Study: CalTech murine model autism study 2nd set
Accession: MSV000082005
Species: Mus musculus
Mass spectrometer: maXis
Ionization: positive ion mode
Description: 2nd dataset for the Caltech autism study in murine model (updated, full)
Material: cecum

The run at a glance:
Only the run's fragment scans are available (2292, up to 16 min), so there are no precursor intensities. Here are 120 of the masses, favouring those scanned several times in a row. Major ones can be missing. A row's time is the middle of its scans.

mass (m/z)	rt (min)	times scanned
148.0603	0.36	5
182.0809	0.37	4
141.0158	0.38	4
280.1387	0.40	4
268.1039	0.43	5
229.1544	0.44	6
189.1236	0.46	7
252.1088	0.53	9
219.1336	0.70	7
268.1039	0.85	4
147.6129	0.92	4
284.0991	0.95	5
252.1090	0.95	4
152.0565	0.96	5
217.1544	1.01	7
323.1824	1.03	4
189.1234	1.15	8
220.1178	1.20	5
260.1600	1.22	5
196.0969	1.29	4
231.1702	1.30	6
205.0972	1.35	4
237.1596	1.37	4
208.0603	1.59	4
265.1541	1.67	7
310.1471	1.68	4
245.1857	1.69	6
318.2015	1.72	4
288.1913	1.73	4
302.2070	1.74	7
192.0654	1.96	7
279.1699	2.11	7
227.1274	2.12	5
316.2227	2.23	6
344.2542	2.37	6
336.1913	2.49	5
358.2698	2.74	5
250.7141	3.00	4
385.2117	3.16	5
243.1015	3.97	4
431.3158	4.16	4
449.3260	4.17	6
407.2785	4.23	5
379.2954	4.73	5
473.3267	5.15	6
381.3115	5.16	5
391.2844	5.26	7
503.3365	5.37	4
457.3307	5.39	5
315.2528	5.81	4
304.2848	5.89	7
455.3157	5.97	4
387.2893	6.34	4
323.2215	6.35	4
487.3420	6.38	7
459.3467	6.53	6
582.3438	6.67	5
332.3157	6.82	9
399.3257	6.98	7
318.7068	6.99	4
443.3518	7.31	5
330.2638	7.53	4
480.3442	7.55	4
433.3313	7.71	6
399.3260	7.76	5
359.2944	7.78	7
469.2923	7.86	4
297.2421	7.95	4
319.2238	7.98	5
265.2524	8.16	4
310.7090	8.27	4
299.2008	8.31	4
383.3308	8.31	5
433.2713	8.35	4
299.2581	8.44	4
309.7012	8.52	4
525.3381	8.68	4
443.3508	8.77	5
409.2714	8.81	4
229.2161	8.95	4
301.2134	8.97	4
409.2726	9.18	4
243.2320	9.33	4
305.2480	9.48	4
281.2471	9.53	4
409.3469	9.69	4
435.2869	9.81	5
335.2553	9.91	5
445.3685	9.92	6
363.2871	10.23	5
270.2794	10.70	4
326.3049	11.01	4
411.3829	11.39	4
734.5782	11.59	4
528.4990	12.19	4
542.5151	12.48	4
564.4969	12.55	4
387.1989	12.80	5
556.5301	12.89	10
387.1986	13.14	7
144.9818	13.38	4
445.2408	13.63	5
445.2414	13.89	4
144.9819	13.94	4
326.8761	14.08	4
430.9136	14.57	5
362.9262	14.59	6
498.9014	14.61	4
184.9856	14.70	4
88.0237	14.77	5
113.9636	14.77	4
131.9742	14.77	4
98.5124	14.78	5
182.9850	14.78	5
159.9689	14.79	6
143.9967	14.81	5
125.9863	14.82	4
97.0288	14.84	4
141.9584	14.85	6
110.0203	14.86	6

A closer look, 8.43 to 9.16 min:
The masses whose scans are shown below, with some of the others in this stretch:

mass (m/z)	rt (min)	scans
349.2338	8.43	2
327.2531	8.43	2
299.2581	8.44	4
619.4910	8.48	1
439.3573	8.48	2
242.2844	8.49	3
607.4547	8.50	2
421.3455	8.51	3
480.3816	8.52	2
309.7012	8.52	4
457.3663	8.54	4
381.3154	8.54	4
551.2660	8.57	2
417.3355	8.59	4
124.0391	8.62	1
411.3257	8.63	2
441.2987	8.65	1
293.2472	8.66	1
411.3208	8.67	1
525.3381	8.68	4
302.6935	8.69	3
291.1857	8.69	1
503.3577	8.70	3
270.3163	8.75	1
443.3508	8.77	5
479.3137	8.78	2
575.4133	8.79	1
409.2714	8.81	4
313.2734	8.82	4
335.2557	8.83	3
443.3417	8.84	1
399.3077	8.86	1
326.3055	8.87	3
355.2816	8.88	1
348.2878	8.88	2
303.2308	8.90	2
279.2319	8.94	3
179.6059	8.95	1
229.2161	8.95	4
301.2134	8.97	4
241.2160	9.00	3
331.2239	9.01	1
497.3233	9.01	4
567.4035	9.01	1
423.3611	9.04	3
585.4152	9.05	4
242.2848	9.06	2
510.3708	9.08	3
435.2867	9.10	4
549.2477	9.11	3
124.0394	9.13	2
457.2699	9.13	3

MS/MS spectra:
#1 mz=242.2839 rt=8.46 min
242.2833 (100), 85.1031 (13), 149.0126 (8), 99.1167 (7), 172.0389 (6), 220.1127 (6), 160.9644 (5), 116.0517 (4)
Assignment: Ion formula C16H36N+; adduct and structure open.

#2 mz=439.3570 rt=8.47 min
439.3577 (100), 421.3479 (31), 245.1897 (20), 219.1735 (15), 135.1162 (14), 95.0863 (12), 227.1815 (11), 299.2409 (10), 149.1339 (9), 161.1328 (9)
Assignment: Ion formula C30H47O2+; adduct and structure open.
Fragment ions:
  439.3577 C30H47O2+ precursor
  421.3479 C30H45O+
  245.1897 C17H25O+
  219.1735 C15H23O+
  161.1328 C12H17+
  135.1162 C10H15+
  95.0863 C7H11+

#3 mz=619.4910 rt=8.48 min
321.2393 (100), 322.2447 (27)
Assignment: Best ion formula, uncertain: C36H68NaO6+.
Fragment ions:
  321.2393 C18H34NaO3+

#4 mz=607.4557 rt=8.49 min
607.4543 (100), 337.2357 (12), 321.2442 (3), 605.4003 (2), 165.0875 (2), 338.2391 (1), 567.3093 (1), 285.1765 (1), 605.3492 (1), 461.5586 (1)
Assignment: Best ion formula, uncertain: C34H64NaO7+.
Fragment ions:
  607.4543 C34H64NaO7+ precursor
  321.2442 C20H33O3+
  165.0875 C8H14NaO2+

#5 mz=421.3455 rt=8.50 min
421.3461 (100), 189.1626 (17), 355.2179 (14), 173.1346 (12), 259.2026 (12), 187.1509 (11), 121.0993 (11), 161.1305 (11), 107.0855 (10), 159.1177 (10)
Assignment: Best ion formula, uncertain: C30H45O+.

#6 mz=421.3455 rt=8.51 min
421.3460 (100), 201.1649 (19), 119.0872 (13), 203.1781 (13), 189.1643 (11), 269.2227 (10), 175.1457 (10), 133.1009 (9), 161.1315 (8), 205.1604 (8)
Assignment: Best ion formula, uncertain: C30H45O+.
Fragment ions:
  421.3460 C30H45O+ precursor
  205.1604 C14H21O+
  203.1781 C15H23+
  201.1649 C15H21+
  189.1643 C14H21+
  161.1315 C12H17+
  133.1009 C10H13+

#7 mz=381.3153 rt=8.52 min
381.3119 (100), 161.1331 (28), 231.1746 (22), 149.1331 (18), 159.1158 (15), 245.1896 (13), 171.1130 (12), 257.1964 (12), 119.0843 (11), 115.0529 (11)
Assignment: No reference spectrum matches. Tentative formulas, best first: C27H41O+, score 0.59. Under C27H41O+: peaks explained: 245.1896 C17H25O+, 231.1746 C16H23O+, 161.1331 C12H17+, 159.1158 C12H15+, 149.1331 C11H17+.

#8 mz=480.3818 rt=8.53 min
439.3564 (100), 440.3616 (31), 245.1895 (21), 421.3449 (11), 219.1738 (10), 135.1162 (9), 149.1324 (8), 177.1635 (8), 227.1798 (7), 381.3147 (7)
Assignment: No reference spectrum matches. Tentative formulas, best first: C32H50NO2+, score 0.23. Small ions: 149.1324 C11H17+.

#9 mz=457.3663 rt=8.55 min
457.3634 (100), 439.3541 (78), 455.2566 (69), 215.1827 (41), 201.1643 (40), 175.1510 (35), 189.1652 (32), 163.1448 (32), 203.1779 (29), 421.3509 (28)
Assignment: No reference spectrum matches. Formula: undetermined. Neutral losses: H2O to 439.3541.

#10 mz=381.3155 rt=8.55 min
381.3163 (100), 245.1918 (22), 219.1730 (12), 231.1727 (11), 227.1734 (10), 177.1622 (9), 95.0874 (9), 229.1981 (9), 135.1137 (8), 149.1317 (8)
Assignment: Best ion formula, uncertain: C27H41O+.

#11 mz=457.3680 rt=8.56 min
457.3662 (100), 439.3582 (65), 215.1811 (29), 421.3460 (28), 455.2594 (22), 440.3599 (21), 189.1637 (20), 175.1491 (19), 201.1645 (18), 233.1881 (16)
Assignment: Ion C30H49O3+, likely [M+H]+ of C30H48O3; structure open.
Fragment ions:
  457.3662 C30H49O3+ precursor
  439.3582 C30H47O2+
  421.3460 C30H45O+
  215.1811 C16H23+
  201.1645 C15H21+
  189.1637 C14H21+
  175.1491 C13H19+

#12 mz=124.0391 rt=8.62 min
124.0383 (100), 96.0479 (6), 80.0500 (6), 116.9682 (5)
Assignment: Ion C6H6NO2+, likely [M+H]+ of C6H5NO2; structure open.

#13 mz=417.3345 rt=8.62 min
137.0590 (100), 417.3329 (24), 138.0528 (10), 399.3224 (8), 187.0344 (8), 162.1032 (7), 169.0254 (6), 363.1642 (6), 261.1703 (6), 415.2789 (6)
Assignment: Best ion formula, uncertain: C27H45O3+.
Fragment ions:
  417.3329 C27H45O3+ precursor
  137.0590 C8H9O2+

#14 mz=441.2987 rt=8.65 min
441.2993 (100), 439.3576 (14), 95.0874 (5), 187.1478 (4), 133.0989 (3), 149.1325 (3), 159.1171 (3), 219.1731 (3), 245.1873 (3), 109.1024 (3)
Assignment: Best ion formula, uncertain: C26H42NaO4+. This ion alone may not settle the call.
Fragment ions:
  441.2993 C26H42NaO4+ precursor
  245.1873 C15H26NaO+
  187.1478 C14H19+
  159.1171 C12H15+
  149.1325 C11H17+
  109.1024 C8H13+

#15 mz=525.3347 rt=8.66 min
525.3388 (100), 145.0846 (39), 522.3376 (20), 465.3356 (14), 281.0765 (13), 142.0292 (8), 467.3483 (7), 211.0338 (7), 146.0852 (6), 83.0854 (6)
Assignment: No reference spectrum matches. Formula: undetermined. Small ions: 83.0854 C6H11+.

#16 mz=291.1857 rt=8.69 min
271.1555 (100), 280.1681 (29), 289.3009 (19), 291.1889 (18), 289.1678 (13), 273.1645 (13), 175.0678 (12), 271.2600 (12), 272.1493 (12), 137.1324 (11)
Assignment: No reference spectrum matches. Formula: undetermined. Small ions: 137.1324 C10H17+.

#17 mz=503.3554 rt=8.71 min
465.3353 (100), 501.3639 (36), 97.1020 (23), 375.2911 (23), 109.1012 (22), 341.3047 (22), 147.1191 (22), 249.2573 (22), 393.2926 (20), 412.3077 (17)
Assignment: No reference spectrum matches. Formula: undetermined. Neutral losses: C6H10O5 to 341.3047. Small ions: 109.1012 C8H13+, 97.1020 C7H13+.

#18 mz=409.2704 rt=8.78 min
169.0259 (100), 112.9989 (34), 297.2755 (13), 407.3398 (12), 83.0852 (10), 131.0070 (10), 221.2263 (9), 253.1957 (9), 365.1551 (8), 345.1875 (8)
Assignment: Ion C20H42O6P+, likely [M+H]+ of C20H41O6P; structure open. A better scan would help confirm this.
Candidates for C20H41O6P [M+H]+, with the chance of each:
  14% CCCCCCCCCCCCCCCC1OCC(COP(=O)(O)OC)O1 (in silico)
  86% none of these
Fragment ions:
  221.2263 C16H29+
  169.0259 C4H10O5P+
  112.9989 CH6O4P+
  83.0852 C6H11+

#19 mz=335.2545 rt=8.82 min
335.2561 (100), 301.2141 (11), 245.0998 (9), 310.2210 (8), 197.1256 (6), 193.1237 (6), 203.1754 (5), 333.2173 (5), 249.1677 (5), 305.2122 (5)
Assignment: Ion formula C19H36NaO3+; adduct and structure open. This ion alone may not settle the call.

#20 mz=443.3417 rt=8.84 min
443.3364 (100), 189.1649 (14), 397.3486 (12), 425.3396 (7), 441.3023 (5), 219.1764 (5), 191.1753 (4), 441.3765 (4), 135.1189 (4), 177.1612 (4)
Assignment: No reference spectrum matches. Formula: undetermined.

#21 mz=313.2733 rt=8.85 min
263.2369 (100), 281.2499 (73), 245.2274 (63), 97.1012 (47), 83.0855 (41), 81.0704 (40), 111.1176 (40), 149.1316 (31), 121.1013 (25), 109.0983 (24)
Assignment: Ion formula C19H37O3+; adduct and structure open.
Fragment ions:
  263.2369 C18H31O+
  245.2274 C18H29+
  149.1316 C11H17+
  121.1013 C9H13+
  111.1176 C8H15+
  97.1012 C7H13+
  83.0855 C6H11+
  81.0704 C6H9+

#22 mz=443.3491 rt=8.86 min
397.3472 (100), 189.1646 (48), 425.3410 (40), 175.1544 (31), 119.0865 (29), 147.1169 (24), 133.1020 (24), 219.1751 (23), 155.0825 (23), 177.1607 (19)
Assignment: Best ion formula, uncertain: C29H47O3+. A better scan would help confirm this.

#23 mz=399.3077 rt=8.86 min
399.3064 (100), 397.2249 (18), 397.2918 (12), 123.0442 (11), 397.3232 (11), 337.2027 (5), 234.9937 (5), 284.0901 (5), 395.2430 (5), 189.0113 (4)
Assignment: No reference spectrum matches. Formula: undetermined.

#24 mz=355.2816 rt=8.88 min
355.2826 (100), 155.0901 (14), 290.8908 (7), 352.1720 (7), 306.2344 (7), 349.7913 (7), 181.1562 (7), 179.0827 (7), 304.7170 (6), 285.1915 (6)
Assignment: Best ion formula, uncertain: C21H39O4+. A better scan would help confirm this.

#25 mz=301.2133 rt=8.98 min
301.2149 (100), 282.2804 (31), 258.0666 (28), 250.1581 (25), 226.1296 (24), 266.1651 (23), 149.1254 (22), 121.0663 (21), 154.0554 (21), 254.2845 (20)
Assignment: Best ion formula, uncertain: C18H30NaO2+. A better scan would help confirm this.

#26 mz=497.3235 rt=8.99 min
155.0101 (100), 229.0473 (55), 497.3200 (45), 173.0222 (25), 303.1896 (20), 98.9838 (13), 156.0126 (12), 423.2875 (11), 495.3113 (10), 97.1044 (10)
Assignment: Likely the lipid LPG O-18:1 (C24H49O8P, [M+H]+).
Fragment ions:
  497.3200 C24H50O8P+ precursor
  423.2875 C21H44O6P+
  229.0473 C6H14O7P+
  155.0101 C3H8O5P+
  98.9838 H4O4P+

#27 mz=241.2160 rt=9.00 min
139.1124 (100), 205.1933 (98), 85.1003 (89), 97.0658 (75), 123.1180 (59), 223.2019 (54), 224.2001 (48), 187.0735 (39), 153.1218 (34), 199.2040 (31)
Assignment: Ion formula C15H29O2+; adduct and structure open.

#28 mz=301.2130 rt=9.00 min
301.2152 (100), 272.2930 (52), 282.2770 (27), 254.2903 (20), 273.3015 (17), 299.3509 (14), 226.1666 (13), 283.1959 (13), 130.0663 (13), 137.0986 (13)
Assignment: Best ion formula, uncertain: C18H30NaO2+. A better scan would help confirm this.

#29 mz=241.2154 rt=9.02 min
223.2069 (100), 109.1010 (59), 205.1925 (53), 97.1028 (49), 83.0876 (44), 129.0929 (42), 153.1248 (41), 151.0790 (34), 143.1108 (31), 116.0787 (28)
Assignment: Ion C15H29O2+, likely [M+H]+ of C15H28O2; structure open. Some main peaks are unassigned, so the spectrum may be mixed.

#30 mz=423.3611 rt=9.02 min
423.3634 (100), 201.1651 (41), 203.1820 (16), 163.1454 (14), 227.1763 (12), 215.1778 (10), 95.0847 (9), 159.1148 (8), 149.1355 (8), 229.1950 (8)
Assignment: Ion formula C30H47O+; adduct and structure open. A better scan would help confirm this.

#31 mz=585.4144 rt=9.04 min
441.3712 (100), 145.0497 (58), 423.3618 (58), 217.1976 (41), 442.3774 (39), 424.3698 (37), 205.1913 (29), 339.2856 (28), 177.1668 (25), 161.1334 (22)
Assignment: Best ion formula, uncertain: C36H57O6+.
Fragment ions:
  441.3712 C30H49O2+
  424.3698 C30H48O+•
  423.3618 C30H47O+
  161.1334 C12H17+
  145.0497 C6H9O4+

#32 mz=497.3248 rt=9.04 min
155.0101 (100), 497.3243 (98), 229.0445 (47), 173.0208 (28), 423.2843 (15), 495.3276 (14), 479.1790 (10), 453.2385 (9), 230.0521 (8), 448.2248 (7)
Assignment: Likely the lipid LPG O-18:1 (C24H49O8P, [M+H]+). A better scan would help confirm this.
Fragment ions:
  497.3243 C24H50O8P+ precursor
  423.2843 C21H44O6P+
  173.0208 C3H10O6P+
  155.0101 C3H8O5P+

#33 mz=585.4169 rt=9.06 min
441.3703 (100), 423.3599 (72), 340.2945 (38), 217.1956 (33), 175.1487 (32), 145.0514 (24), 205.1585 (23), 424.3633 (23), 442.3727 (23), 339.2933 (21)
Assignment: Best ion formula, uncertain: C36H57O6+.
Fragment ions:
  441.3703 C30H49O2+
  423.3599 C30H47O+
  217.1956 C16H25+
  205.1585 C14H21O+
  175.1487 C13H19+

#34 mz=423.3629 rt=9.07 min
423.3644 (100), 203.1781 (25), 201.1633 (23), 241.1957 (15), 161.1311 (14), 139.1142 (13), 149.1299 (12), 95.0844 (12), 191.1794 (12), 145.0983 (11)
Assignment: Best ion formula, uncertain: C30H47O+.

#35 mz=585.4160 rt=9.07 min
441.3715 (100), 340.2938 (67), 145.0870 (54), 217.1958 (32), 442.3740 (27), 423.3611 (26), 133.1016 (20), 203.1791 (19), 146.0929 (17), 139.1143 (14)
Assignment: Best ion formula, uncertain: C36H57O6+. A better scan would help confirm this.
Fragment ions:
  441.3715 C30H49O2+
  423.3611 C30H47O+
  217.1958 C16H25+
  203.1791 C15H23+
  145.0870 C7H13O3+
  133.1016 C10H13+

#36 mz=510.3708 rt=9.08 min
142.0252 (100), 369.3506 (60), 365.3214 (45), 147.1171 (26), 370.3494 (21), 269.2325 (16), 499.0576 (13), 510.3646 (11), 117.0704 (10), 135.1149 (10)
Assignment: Best ion formula, uncertain: C29H53NO4P+.
Candidates, with the chance of each:
  14% CC(C)CCCC(C)C1CCC2C3CC=C4CC(OP(=O)(O)OCCN)CCC4(C)C3CCC12C as [M+H]+
  3% CC(C)CCCC(C)C1CCC2C3CC=C4CC(OP5(=O)OCCO5)CCC4(C)C3CCC12C as [M+NH4]+
  83% none of these
Fragment ions:
  370.3494 C26H44N+
  369.3506 C27H45+
  365.3214 C27H41+
  147.1171 C11H15+
  142.0252 C2H9NO4P+
  117.0704 C9H9+

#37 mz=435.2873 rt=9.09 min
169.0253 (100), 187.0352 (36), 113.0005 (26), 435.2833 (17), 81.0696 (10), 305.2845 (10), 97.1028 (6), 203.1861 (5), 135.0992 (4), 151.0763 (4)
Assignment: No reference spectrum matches. Tentative formulas, best first: C22H44O6P+, score 0.50. Small ions: 81.0696 C6H9+.

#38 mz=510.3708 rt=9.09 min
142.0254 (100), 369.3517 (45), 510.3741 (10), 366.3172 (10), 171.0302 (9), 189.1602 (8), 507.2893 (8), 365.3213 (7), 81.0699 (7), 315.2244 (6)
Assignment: Tentatively CC(C)CCCC(C)C1CCC2C3CC=C4CC(OP(=O)(O)OCCN)CCC4(C)C3CCC12C or a related isomer (C29H52NO4P, [M+H]+). Likely class: Steroids and steroid derivatives.
Candidates for C29H52NO4P [M+H]+, with the chance of each:
  21% CC(C)CCCC(C)C1CCC2C3CC=C4CC(OP(=O)(O)OCCN)CCC4(C)C3CCC12C
  79% none of these
Fragment ions:
  510.3741 C29H53NO4P+ precursor
  369.3517 C27H45+
  366.3172 C26H40N+
  365.3213 C27H41+
  142.0254 C2H9NO4P+
  81.0699 C6H9+

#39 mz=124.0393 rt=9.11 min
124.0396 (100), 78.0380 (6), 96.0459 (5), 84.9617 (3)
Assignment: Ion formula C6H6NO2+; adduct and structure open. A better scan would help confirm this.

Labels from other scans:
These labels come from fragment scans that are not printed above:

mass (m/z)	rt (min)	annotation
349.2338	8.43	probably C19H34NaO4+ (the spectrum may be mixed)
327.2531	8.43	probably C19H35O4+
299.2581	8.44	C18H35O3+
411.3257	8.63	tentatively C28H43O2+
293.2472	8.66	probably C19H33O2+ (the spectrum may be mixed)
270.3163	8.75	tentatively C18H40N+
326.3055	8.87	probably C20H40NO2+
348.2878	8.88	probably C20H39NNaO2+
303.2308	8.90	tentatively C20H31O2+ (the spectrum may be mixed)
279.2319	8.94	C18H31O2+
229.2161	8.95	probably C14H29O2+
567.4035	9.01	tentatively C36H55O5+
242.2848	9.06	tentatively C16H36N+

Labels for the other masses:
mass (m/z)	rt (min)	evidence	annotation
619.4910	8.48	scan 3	tentatively C36H68NaO6+
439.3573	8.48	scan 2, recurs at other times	C30H47O2+ (perhaps background, or a peak's tail)
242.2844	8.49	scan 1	probably C16H36N+
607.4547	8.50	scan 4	tentatively C34H64NaO7+
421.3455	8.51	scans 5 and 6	tentatively C30H45O+
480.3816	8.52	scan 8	no label
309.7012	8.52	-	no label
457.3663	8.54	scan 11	probably C30H48O3 [M+H]+
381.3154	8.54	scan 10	tentatively C27H41O+
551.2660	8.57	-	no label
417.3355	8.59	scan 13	tentatively C27H45O3+
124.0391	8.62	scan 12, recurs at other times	probably C6H5NO2 [M+H]+ (perhaps background, or a peak's tail)
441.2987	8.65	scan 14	tentatively C26H42NaO4+
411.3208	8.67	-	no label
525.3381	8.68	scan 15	no label
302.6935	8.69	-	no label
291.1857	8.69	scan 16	no label
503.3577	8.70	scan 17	no label
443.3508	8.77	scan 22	tentatively C29H47O3+
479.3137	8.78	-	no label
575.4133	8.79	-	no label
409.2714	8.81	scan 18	probably C20H41O6P [M+H]+
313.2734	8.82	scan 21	C19H37O3+
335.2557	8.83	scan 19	probably C19H36NaO3+
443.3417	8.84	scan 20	no label
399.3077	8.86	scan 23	no label
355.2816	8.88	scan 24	tentatively C21H39O4+
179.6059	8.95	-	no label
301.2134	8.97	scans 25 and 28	tentatively C18H30NaO2+
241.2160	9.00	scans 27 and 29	probably C15H28O2 [M+H]+ (the spectrum may be mixed)
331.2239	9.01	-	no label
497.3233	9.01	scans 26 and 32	likely LPG O-18:1, C24H49O8P [M+H]+
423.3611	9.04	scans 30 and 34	probably C30H47O+
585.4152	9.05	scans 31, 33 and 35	tentatively C36H57O6+
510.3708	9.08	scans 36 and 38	tentatively CC(C)CCCC(C)C1CCC2C3CC=C4CC(OP(=O)(O)OCCN)CCC4(C)C3CCC12C or an isomer, C29H52NO4P [M+H]+
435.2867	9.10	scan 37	no label
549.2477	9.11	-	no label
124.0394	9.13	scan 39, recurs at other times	probably C6H6NO2+ (perhaps background, or a peak's tail)
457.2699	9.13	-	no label